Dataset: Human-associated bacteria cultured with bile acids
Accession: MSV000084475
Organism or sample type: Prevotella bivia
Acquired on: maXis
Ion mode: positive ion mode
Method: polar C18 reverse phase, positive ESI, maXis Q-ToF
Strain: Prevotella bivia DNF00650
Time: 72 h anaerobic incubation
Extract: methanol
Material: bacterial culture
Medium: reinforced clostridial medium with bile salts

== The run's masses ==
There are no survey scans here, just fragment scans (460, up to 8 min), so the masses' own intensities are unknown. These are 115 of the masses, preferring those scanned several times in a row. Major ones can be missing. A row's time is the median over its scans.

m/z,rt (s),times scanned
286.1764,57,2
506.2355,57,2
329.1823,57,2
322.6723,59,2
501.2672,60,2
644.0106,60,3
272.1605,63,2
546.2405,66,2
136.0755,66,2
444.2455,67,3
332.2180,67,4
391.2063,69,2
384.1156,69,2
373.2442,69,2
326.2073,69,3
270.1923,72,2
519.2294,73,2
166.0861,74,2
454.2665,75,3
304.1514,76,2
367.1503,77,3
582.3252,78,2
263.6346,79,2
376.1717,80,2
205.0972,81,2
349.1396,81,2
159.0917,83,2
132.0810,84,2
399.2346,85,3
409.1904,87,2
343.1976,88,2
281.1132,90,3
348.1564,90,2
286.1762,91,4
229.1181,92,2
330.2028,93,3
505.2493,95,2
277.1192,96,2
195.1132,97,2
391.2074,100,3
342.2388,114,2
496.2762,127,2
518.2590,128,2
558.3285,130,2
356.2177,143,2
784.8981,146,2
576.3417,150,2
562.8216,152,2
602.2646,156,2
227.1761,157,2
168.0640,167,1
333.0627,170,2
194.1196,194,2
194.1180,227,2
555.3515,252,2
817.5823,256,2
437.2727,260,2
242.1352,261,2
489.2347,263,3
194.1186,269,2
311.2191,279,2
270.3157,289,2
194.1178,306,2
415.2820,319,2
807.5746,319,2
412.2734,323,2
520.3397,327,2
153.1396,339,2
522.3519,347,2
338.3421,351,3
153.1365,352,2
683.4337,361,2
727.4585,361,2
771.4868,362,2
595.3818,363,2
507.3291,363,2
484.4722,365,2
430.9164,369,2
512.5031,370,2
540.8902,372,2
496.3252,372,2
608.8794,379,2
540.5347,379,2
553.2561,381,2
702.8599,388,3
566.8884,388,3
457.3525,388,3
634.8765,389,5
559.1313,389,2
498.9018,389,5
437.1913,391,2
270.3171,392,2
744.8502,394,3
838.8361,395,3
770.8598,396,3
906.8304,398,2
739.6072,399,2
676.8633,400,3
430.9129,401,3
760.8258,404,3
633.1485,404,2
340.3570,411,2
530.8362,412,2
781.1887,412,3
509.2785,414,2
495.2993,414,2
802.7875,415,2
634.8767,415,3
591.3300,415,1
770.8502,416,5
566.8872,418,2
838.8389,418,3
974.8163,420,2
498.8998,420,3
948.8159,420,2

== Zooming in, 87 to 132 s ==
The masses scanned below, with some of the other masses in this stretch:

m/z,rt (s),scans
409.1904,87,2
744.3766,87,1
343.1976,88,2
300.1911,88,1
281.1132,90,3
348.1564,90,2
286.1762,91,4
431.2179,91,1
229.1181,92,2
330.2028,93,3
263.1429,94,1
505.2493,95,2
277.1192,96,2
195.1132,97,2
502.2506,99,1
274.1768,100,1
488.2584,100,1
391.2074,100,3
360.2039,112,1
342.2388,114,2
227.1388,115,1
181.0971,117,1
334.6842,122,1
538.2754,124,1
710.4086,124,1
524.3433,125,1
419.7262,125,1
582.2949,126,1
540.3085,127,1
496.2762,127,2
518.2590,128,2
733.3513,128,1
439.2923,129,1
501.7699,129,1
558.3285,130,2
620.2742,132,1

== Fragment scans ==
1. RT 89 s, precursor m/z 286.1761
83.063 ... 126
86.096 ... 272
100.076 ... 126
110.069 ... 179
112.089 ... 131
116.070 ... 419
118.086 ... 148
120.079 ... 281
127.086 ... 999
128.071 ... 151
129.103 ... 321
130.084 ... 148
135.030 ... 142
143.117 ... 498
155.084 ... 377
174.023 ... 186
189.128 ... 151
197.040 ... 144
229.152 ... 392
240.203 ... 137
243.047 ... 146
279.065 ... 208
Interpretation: Ion formula probably C13H24N3O4+.

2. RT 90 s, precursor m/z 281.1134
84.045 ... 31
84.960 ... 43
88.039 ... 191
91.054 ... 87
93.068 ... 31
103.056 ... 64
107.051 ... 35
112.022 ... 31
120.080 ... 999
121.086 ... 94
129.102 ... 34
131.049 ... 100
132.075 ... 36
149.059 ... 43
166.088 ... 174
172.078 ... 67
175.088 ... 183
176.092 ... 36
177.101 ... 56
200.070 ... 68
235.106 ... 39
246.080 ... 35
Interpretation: Asp-Phe, NC(CC(=O)O)C(=O)NC(Cc1ccccc1)C(=O)O or a close isomer (C13H16N2O5, [M+H]+). Confidence 0.95.
Fragment ions:
- m/z 200.070 C12H10NO2+
- m/z 131.049 C9H7O+ (loss of C4H10N2O4)
- m/z 120.080 C8H10N+ (loss of C5H7NO5)
- m/z 91.054 C7H7+ (loss of C6H10N2O5)
- m/z 88.039 C3H6NO2+ (loss of C10H11NO3)

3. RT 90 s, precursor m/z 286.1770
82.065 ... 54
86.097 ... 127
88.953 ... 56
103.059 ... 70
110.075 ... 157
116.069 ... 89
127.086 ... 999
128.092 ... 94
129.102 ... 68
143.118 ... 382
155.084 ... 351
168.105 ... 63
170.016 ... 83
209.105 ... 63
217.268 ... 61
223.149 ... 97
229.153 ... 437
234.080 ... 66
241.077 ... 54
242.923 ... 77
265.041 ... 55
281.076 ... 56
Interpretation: Ion C13H24N3O4+, likely [M+H]+ of C13H23N3O4; structure open. A better scan would help confirm this. Confidence 0.86.
Possible structures for C13H23N3O4 [M+H]+ (probability):
- CC(C)CC(N)C(=O)NCC(=O)N1CCCC1C(=O)O (0.12)
- Gly-Leu-Pro, CC(C)CC(NC(=O)CN)C(=O)N1CCCC1C(=O)O (0.08)
- Gly-Ile-Pro, CCC(C)C(NC(=O)CN)C(=O)N1CCCC1C(=O)O (0.08)
- Ala-Val-Pro, CC(N)C(=O)NC(C(=O)N1CCCC1C(=O)O)C(C)C (0.06)
- Ile-Gly-Pro, CCC(C)C(N)C(=O)NCC(=O)N1CCCC1C(=O)O (0.06)
- other (0.60)
Fragment ions:
- m/z 229.153 C11H21N2O3+ (loss of C2H3NO)
- m/z 143.118 C7H15N2O+ (loss of C6H9NO3)
- m/z 129.102 C6H13N2O+ (loss of C7H11NO3)
- m/z 127.086 C6H11N2O+ (loss of C7H13NO3)
- m/z 86.097 C5H12N+
- m/z 82.065 C5H8N+

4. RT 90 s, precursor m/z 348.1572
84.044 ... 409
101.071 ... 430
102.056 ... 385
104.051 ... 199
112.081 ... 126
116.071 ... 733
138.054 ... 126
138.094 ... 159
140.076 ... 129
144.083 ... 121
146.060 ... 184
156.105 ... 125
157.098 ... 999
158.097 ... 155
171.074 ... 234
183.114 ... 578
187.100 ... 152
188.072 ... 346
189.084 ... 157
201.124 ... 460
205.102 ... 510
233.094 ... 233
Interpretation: Small ions: 158.097 C11H12N+, 116.071 C5H10NO2+, 102.056 C4H8NO2+, 101.071 C4H9N2O+, 84.044 C4H6NO+. Possible markers: 84.044 (glutamate or glutamine fragment). Formula: undetermined. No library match.

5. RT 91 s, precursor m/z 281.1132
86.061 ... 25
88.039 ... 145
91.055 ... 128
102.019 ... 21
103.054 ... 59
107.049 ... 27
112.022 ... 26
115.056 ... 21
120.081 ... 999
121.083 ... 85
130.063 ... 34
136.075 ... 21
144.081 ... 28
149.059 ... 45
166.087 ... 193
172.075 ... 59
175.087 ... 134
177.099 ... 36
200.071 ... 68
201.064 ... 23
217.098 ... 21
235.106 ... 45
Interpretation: Formula C13H16N2O5, ion [M+H]+. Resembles Asp-Phe (C(=O)(O)CC(N)C(O)=NC(Cc1ccccc1)C(=O)O) but not peak for peak; possibly an isomer.
Fragment ions:
- m/z 200.071 C12H10NO2+
- m/z 175.087 C10H11N2O+ (loss of C3H6O4)
- m/z 172.075 C11H10NO+ (loss of C2H7NO4)
- m/z 166.087 C9H12NO2+ (loss of C4H5NO3)
- m/z 149.059 C9H9O2+ (loss of C4H8N2O3)
- m/z 144.081 C10H10N+ (loss of C3H7NO5)
- m/z 120.081 C8H10N+ (loss of C5H7NO5)
- m/z 107.049 C7H7O+ (loss of C6H10N2O4)
- m/z 103.054 C8H7+ (loss of C5H10N2O5)
- m/z 91.055 C7H7+ (loss of C6H10N2O5)
- m/z 88.039 C3H6NO2+ (loss of C10H11NO3)

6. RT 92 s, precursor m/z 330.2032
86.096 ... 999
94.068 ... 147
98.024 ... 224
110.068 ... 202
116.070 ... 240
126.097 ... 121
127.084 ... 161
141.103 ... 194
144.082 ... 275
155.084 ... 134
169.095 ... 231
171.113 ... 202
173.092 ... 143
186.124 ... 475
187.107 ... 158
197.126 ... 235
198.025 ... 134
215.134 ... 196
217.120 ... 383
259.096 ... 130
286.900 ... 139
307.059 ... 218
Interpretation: The ion is C15H28N3O5+. A better scan would help confirm this.

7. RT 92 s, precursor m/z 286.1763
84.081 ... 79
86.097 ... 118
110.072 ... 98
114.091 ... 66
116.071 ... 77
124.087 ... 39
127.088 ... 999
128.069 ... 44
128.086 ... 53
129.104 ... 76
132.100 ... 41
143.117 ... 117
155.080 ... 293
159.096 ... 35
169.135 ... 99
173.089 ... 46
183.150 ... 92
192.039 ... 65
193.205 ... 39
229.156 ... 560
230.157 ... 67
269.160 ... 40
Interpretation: The ion is C13H24N3O4+. A better scan would help confirm this.

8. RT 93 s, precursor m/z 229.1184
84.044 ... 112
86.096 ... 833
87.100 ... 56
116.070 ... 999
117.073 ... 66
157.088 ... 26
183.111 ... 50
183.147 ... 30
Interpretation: Ion C10H17N2O4+, likely [M+H]+ of C10H16N2O4; structure open. Confidence 0.76.
Fragment ions:
- m/z 116.070 C5H10NO2+ (loss of C5H7NO2)
- m/z 86.096 C5H12N+ (loss of C5H5NO4)
- m/z 84.044 C4H6NO+ (loss of C6H11NO3)

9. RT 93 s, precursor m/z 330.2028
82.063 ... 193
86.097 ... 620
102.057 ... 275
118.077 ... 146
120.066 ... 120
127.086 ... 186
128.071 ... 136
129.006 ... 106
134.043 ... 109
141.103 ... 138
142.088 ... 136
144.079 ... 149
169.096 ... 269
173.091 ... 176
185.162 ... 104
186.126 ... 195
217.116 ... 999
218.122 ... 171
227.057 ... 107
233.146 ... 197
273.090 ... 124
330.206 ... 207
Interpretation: The ion is C15H28N3O5+. A better scan would help confirm this.

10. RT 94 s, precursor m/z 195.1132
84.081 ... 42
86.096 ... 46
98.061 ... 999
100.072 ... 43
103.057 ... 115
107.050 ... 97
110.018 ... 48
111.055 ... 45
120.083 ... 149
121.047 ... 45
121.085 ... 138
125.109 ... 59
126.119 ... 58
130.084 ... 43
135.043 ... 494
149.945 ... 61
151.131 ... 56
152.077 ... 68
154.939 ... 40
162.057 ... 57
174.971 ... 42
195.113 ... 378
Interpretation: Ion formula probably C10H15N2O2+. Confidence 0.80.
Fragment ions:
- m/z 195.113 precursor
- m/z 111.055 C5H7N2O+ (loss of C5H8O)
- m/z 107.050 C7H7O+ (loss of C3H8N2O)
- m/z 98.061 C5H8NO+ (loss of C5H7NO)
- m/z 86.096 C5H12N+ (loss of C5H3NO2)
- m/z 84.081 C5H10N+ (loss of C5H5NO2)

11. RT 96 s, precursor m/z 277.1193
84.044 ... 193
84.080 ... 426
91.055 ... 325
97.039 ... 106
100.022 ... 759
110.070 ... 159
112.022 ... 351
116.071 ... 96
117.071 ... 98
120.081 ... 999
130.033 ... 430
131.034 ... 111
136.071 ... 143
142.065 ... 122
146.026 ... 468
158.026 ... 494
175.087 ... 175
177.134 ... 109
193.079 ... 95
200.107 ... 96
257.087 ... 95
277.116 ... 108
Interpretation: Small ions: 142.065 C10H8N+, 120.081 C8H10N+, 116.071 C5H10NO2+, 97.039 C4H5N2O+, 84.080 C5H10N+, 84.044 C4H6NO+. Possible markers: 120.081 (phenylalanine immonium), 84.080 (lysine or pipecolate immonium), 84.044 (glutamate or glutamine fragment). Formula: undetermined. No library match.

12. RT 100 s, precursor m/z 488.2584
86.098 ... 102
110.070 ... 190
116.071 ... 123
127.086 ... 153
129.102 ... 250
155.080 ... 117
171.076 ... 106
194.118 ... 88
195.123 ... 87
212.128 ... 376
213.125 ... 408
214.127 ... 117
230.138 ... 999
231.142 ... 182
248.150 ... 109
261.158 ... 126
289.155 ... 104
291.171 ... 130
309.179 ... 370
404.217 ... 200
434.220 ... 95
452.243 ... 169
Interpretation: Small ions: 171.076 C7H11N2O3+, 116.071 C5H10NO2+. Formula: undetermined. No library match.

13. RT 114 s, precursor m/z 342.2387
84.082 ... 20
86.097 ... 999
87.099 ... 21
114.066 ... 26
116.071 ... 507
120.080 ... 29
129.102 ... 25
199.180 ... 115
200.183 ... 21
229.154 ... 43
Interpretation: Tentatively Ile-Ile-Pro, CCC(C)C(N)C(=O)NC(C(=O)N1CCCC1C(=O)O)C(C)CC or a related isomer (C17H31N3O4, [M+H]+). Confidence 0.52.
Possible structures for C17H31N3O4 [M+H]+ (probability):
- Ile-Ile-Pro, CCC(C)C(N)C(=O)NC(C(=O)N1CCCC1C(=O)O)C(C)CC (0.12)
- Ile-Leu-Pro, CCC(C)C(N)C(=O)NC(CC(C)C)C(=O)N1CCCC1C(=O)O (0.08)
- Leu-Ile-Pro, CCC(C)C(NC(=O)C(N)CC(C)C)C(=O)N1CCCC1C(=O)O (0.05)
- Leu-Leu-Pro, CC(C)CC(N)C(=O)NC(CC(C)C)C(=O)N1CCCC1C(=O)O (0.05)
- other (0.70)
Fragment ions:
- m/z 229.154 C11H21N2O3+ (loss of C6H11NO)
- m/z 199.180 C11H23N2O+ (loss of C6H9NO3)
- m/z 116.071 C5H10NO2+
- m/z 86.097 C5H12N+

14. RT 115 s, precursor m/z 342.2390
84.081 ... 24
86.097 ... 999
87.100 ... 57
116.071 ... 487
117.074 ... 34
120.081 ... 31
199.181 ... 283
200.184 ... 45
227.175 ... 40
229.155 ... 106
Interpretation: Tentatively Ile-Ile-Pro, CCC(C)C(N)C(=O)NC(C(=O)N1CCCC1C(=O)O)C(C)CC or a related isomer (C17H31N3O4, [M+H]+). Confidence 0.52.
Possible structures for C17H31N3O4 [M+H]+ (probability):
- Ile-Ile-Pro, CCC(C)C(N)C(=O)NC(C(=O)N1CCCC1C(=O)O)C(C)CC (0.12)
- Ile-Leu-Pro, CCC(C)C(N)C(=O)NC(CC(C)C)C(=O)N1CCCC1C(=O)O (0.08)
- Leu-Ile-Pro, CCC(C)C(NC(=O)C(N)CC(C)C)C(=O)N1CCCC1C(=O)O (0.05)
- Leu-Leu-Pro, CC(C)CC(N)C(=O)NC(CC(C)C)C(=O)N1CCCC1C(=O)O (0.05)
- other (0.70)
Fragment ions:
- m/z 229.155 C11H21N2O3+ (loss of C6H11NO)
- m/z 227.175 C12H23N2O2+ (loss of C5H9NO2)
- m/z 199.181 C11H23N2O+ (loss of C6H9NO3)
- m/z 116.071 C5H10NO2+
- m/z 86.097 C5H12N+

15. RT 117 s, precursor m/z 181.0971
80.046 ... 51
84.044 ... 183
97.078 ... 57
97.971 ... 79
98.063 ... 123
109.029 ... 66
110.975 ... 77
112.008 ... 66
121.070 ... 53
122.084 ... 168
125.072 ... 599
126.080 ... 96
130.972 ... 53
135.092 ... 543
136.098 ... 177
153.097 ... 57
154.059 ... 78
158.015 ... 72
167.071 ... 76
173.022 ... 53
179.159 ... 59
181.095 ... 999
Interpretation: Losses from the precursor: CH2O2 to 135.092. Small ions: 135.092 C8H11N2+, 125.072 C6H9N2O+, 109.029 C6H5O2+, 84.044 C4H6NO+. Possible markers: 84.044 (glutamate or glutamine fragment). Candidate ion formulas, none certain: C9H13N2O2+, score 0.42. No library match.

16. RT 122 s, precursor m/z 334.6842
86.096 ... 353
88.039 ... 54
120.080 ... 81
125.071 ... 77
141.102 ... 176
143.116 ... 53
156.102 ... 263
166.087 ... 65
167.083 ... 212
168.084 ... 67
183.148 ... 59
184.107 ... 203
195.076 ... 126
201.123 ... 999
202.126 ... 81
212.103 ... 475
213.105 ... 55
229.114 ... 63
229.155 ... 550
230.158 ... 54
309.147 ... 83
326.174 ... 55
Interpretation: Small ions: 125.071 C6H9N2O+, 120.080 C8H10N+, 88.039 C3H6NO2+, 86.096 C5H12N+. Possible markers: 86.096 (leucine or isoleucine immonium). Formula: undetermined. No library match.

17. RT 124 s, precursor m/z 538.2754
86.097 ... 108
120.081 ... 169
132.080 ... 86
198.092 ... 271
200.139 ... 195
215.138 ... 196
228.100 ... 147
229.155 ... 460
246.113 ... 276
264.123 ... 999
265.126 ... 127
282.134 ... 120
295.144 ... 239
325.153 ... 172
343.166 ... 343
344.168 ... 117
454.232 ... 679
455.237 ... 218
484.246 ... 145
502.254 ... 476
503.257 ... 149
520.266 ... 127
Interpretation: Ion formula probably C26H40N3O9+. Confidence 0.57.
Possible structures for C26H39N3O9 [M+H]+ (probability):
- CC(C)CC(NC(=O)C1CCCN1C(=O)C(Cc1ccccc1)NCC(=O)C(O)C(O)C(O)CO)C(=O)O (in silico) (0.06)
- CCC(C)C(NC(=O)C1CCCN1C(=O)C(Cc1ccccc1)NCC(=O)C(O)C(O)C(O)CO)C(=O)O (in silico) (0.06)
- other (0.88)
Fragment ions:
- m/z 520.266 C26H38N3O8+ (loss of H2O)
- m/z 502.254 C26H36N3O7+ (loss of 2 H2O)
- m/z 484.246 C26H34N3O6+ (loss of 3 H2O)
- m/z 454.232 C25H32N3O5+
- m/z 343.166 C19H23N2O4+ (loss of C7H17NO5)
- m/z 325.153 C16H23NO6+•
- m/z 295.144 C18H19N2O2+
- m/z 282.134 C14H20NO5+
- m/z 264.123 C14H18NO4+
- m/z 246.113 C14H16NO3+
- m/z 229.155 C11H21N2O3+
- m/z 228.100 C11H16O5+•
- m/z 215.138 C10H19N2O3+
- m/z 200.139 C9H18N3O2+
- m/z 198.092 C13H12NO+
- m/z 132.080 C9H10N+
- m/z 120.081 C8H10N+
- m/z 86.097 C5H12N+

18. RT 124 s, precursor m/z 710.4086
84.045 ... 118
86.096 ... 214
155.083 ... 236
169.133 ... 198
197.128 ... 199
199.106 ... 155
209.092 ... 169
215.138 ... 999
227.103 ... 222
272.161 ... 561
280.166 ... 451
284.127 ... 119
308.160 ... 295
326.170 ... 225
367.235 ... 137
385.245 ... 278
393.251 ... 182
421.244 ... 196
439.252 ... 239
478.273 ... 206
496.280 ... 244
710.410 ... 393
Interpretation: Tentatively CC(C)CC(NC(=O)C(NC(=O)C1CCCN1C(=O)C(N)CCC(=O)O)C(C)C)C(=O)NCC(=O)N1CCCC1C(=O)NC(C(=O)O)C(C)C or a related isomer (C33H55N7O10, [M+H]+). Confidence 0.52. Class: Polypeptides.
Possible structures for C33H55N7O10 [M+H]+ (probability):
- CC(C)CC(NC(=O)C(NC(=O)C1CCCN1C(=O)C(N)CCC(=O)O)C(C)C)C(=O)NCC(=O)N1CCCC1C(=O)NC(C(=O)O)C(C)C (0.38)
- other (0.62)
Fragment ions:
- m/z 710.410 precursor
- m/z 308.160 C15H22N3O4+
- m/z 280.166 C14H22N3O3+
- m/z 215.138 C10H19N2O3+
- m/z 209.092 C10H13N2O3+
- m/z 199.106 C7H13N5O2+•
- m/z 197.128 C10H17N2O2+
- m/z 169.133 C9H17N2O+
- m/z 86.096 C5H12N+
- m/z 84.045 C4H6NO+

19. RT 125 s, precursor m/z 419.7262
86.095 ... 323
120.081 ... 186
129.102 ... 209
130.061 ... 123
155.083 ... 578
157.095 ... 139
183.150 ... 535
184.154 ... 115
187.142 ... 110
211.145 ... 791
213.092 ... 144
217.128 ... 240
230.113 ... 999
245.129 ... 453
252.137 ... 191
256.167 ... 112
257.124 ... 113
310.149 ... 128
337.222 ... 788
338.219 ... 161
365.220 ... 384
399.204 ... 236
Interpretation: Small ions: 120.081 C8H10N+. Possible markers: 120.081 (phenylalanine immonium). Formula: undetermined. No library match.

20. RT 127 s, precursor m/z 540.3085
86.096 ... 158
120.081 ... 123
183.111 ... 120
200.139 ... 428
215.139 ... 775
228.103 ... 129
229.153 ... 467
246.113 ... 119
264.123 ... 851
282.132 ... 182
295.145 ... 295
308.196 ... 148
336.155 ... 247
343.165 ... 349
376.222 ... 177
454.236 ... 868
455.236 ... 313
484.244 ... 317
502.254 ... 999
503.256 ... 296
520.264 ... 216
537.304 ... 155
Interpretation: Losses from the precursor: C4H8 to 484.244. Small ions: 120.081 C8H10N+, 86.096 C5H12N+. Possible markers: 86.096 (leucine or isoleucine immonium). Formula: undetermined. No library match.

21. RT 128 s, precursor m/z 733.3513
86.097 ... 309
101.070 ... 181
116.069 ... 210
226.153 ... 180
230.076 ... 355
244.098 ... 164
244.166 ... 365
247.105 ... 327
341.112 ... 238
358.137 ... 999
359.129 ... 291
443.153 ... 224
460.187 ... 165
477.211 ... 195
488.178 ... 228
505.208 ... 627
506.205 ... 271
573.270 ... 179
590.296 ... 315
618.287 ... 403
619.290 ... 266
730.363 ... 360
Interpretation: Small ions: 101.070 C4H9N2O+, 86.097 C5H12N+. Possible markers: 86.097 (leucine or isoleucine immonium). Formula: undetermined. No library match.

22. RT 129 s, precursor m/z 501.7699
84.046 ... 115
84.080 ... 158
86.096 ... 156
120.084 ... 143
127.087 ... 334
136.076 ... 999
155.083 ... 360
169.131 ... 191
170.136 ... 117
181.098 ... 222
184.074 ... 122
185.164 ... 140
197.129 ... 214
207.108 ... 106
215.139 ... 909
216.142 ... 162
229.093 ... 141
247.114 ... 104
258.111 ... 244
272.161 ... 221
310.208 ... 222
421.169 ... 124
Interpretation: Small ions: 136.076 C8H10NO+, 86.096 C5H12N+, 84.080 C5H10N+. Possible markers: 136.076 (tyrosine immonium), 84.080 (lysine or pipecolate immonium). Formula: undetermined. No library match.

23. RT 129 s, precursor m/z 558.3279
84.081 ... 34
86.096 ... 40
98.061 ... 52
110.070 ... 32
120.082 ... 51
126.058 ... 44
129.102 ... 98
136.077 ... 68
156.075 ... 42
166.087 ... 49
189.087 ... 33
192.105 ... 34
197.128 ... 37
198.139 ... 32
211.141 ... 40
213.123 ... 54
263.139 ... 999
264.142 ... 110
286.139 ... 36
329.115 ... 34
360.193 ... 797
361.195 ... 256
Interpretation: Tentatively CC(C)C(N)C(=O)NC(C(=O)N1CCCC1C(=O)N1CCCC1C(=O)NC(Cc1ccccc1)C(=O)O)C(C)C or a related isomer (C29H43N5O6, [M+H]+). Confidence 0.52. Class: Polypeptides.
Possible structures for C29H43N5O6 [M+H]+ (probability):
- CC(C)C(N)C(=O)NC(C(=O)N1CCCC1C(=O)N1CCCC1C(=O)NC(Cc1ccccc1)C(=O)O)C(C)C (0.38)
- other (0.62)
Fragment ions:
- m/z 360.193 C19H26N3O4+ (loss of C10H18N2O2)
- m/z 263.139 C14H19N2O3+
- m/z 213.123 C10H17N2O3+
- m/z 166.087 C9H12NO2+
- m/z 129.102 C6H13N2O+
- m/z 120.082 C8H10N+
- m/z 98.061 C5H8NO+
- m/z 86.096 C5H12N+

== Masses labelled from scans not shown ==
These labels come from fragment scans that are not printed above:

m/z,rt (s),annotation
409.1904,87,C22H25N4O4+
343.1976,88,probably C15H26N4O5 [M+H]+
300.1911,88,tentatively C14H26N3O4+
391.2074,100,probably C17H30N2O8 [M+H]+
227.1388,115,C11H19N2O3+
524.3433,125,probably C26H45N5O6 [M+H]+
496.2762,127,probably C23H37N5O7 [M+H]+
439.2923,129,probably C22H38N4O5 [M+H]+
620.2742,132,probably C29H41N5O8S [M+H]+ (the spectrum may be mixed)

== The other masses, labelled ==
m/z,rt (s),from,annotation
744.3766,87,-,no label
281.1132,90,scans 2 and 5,"Asp-Phe or an isomer, C13H16N2O5 [M+H]+"
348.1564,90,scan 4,no label
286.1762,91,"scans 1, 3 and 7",probably C13H23N3O4 [M+H]+
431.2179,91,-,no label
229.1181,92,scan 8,probably C10H16N2O4 [M+H]+
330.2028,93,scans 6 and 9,probably C15H28N3O5+
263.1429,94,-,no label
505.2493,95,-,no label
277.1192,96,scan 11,no label
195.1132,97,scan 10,tentatively C10H15N2O2+
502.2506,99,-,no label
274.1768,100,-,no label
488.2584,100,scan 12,no label
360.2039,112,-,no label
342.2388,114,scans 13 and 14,"tentatively Ile-Ile-Pro or an isomer, C17H31N3O4 [M+H]+"
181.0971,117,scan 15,no label
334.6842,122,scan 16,no label
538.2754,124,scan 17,tentatively C26H40N3O9+
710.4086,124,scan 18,"tentatively CC(C)CC(NC(=O)C(NC(=O)C1CCCN1C(=O)C(N)CCC(=O)O)C(C)C)C(=O)NCC(=O)N1CCCC1C(=O)NC(C(=O)O)C(C)C or an isomer, C33H55N7O10 [M+H]+"
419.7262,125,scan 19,no label
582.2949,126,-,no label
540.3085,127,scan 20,no label
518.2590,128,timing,probably [M+Na]+ of the molecule that gives 496.2762 (C23H37N5O7)
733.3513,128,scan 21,no label
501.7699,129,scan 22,no label
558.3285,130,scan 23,"tentatively CC(C)C(N)C(=O)NC(C(=O)N1CCCC1C(=O)N1CCCC1C(=O)NC(Cc1ccccc1)C(=O)O)C(C)C or an isomer, C29H43N5O6 [M+H]+"

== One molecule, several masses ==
- At 127 s, 2 masses probably come from one molecule, C23H37N5O7: 496.2762 [M+H]+ and 518.2590 [M+Na]+.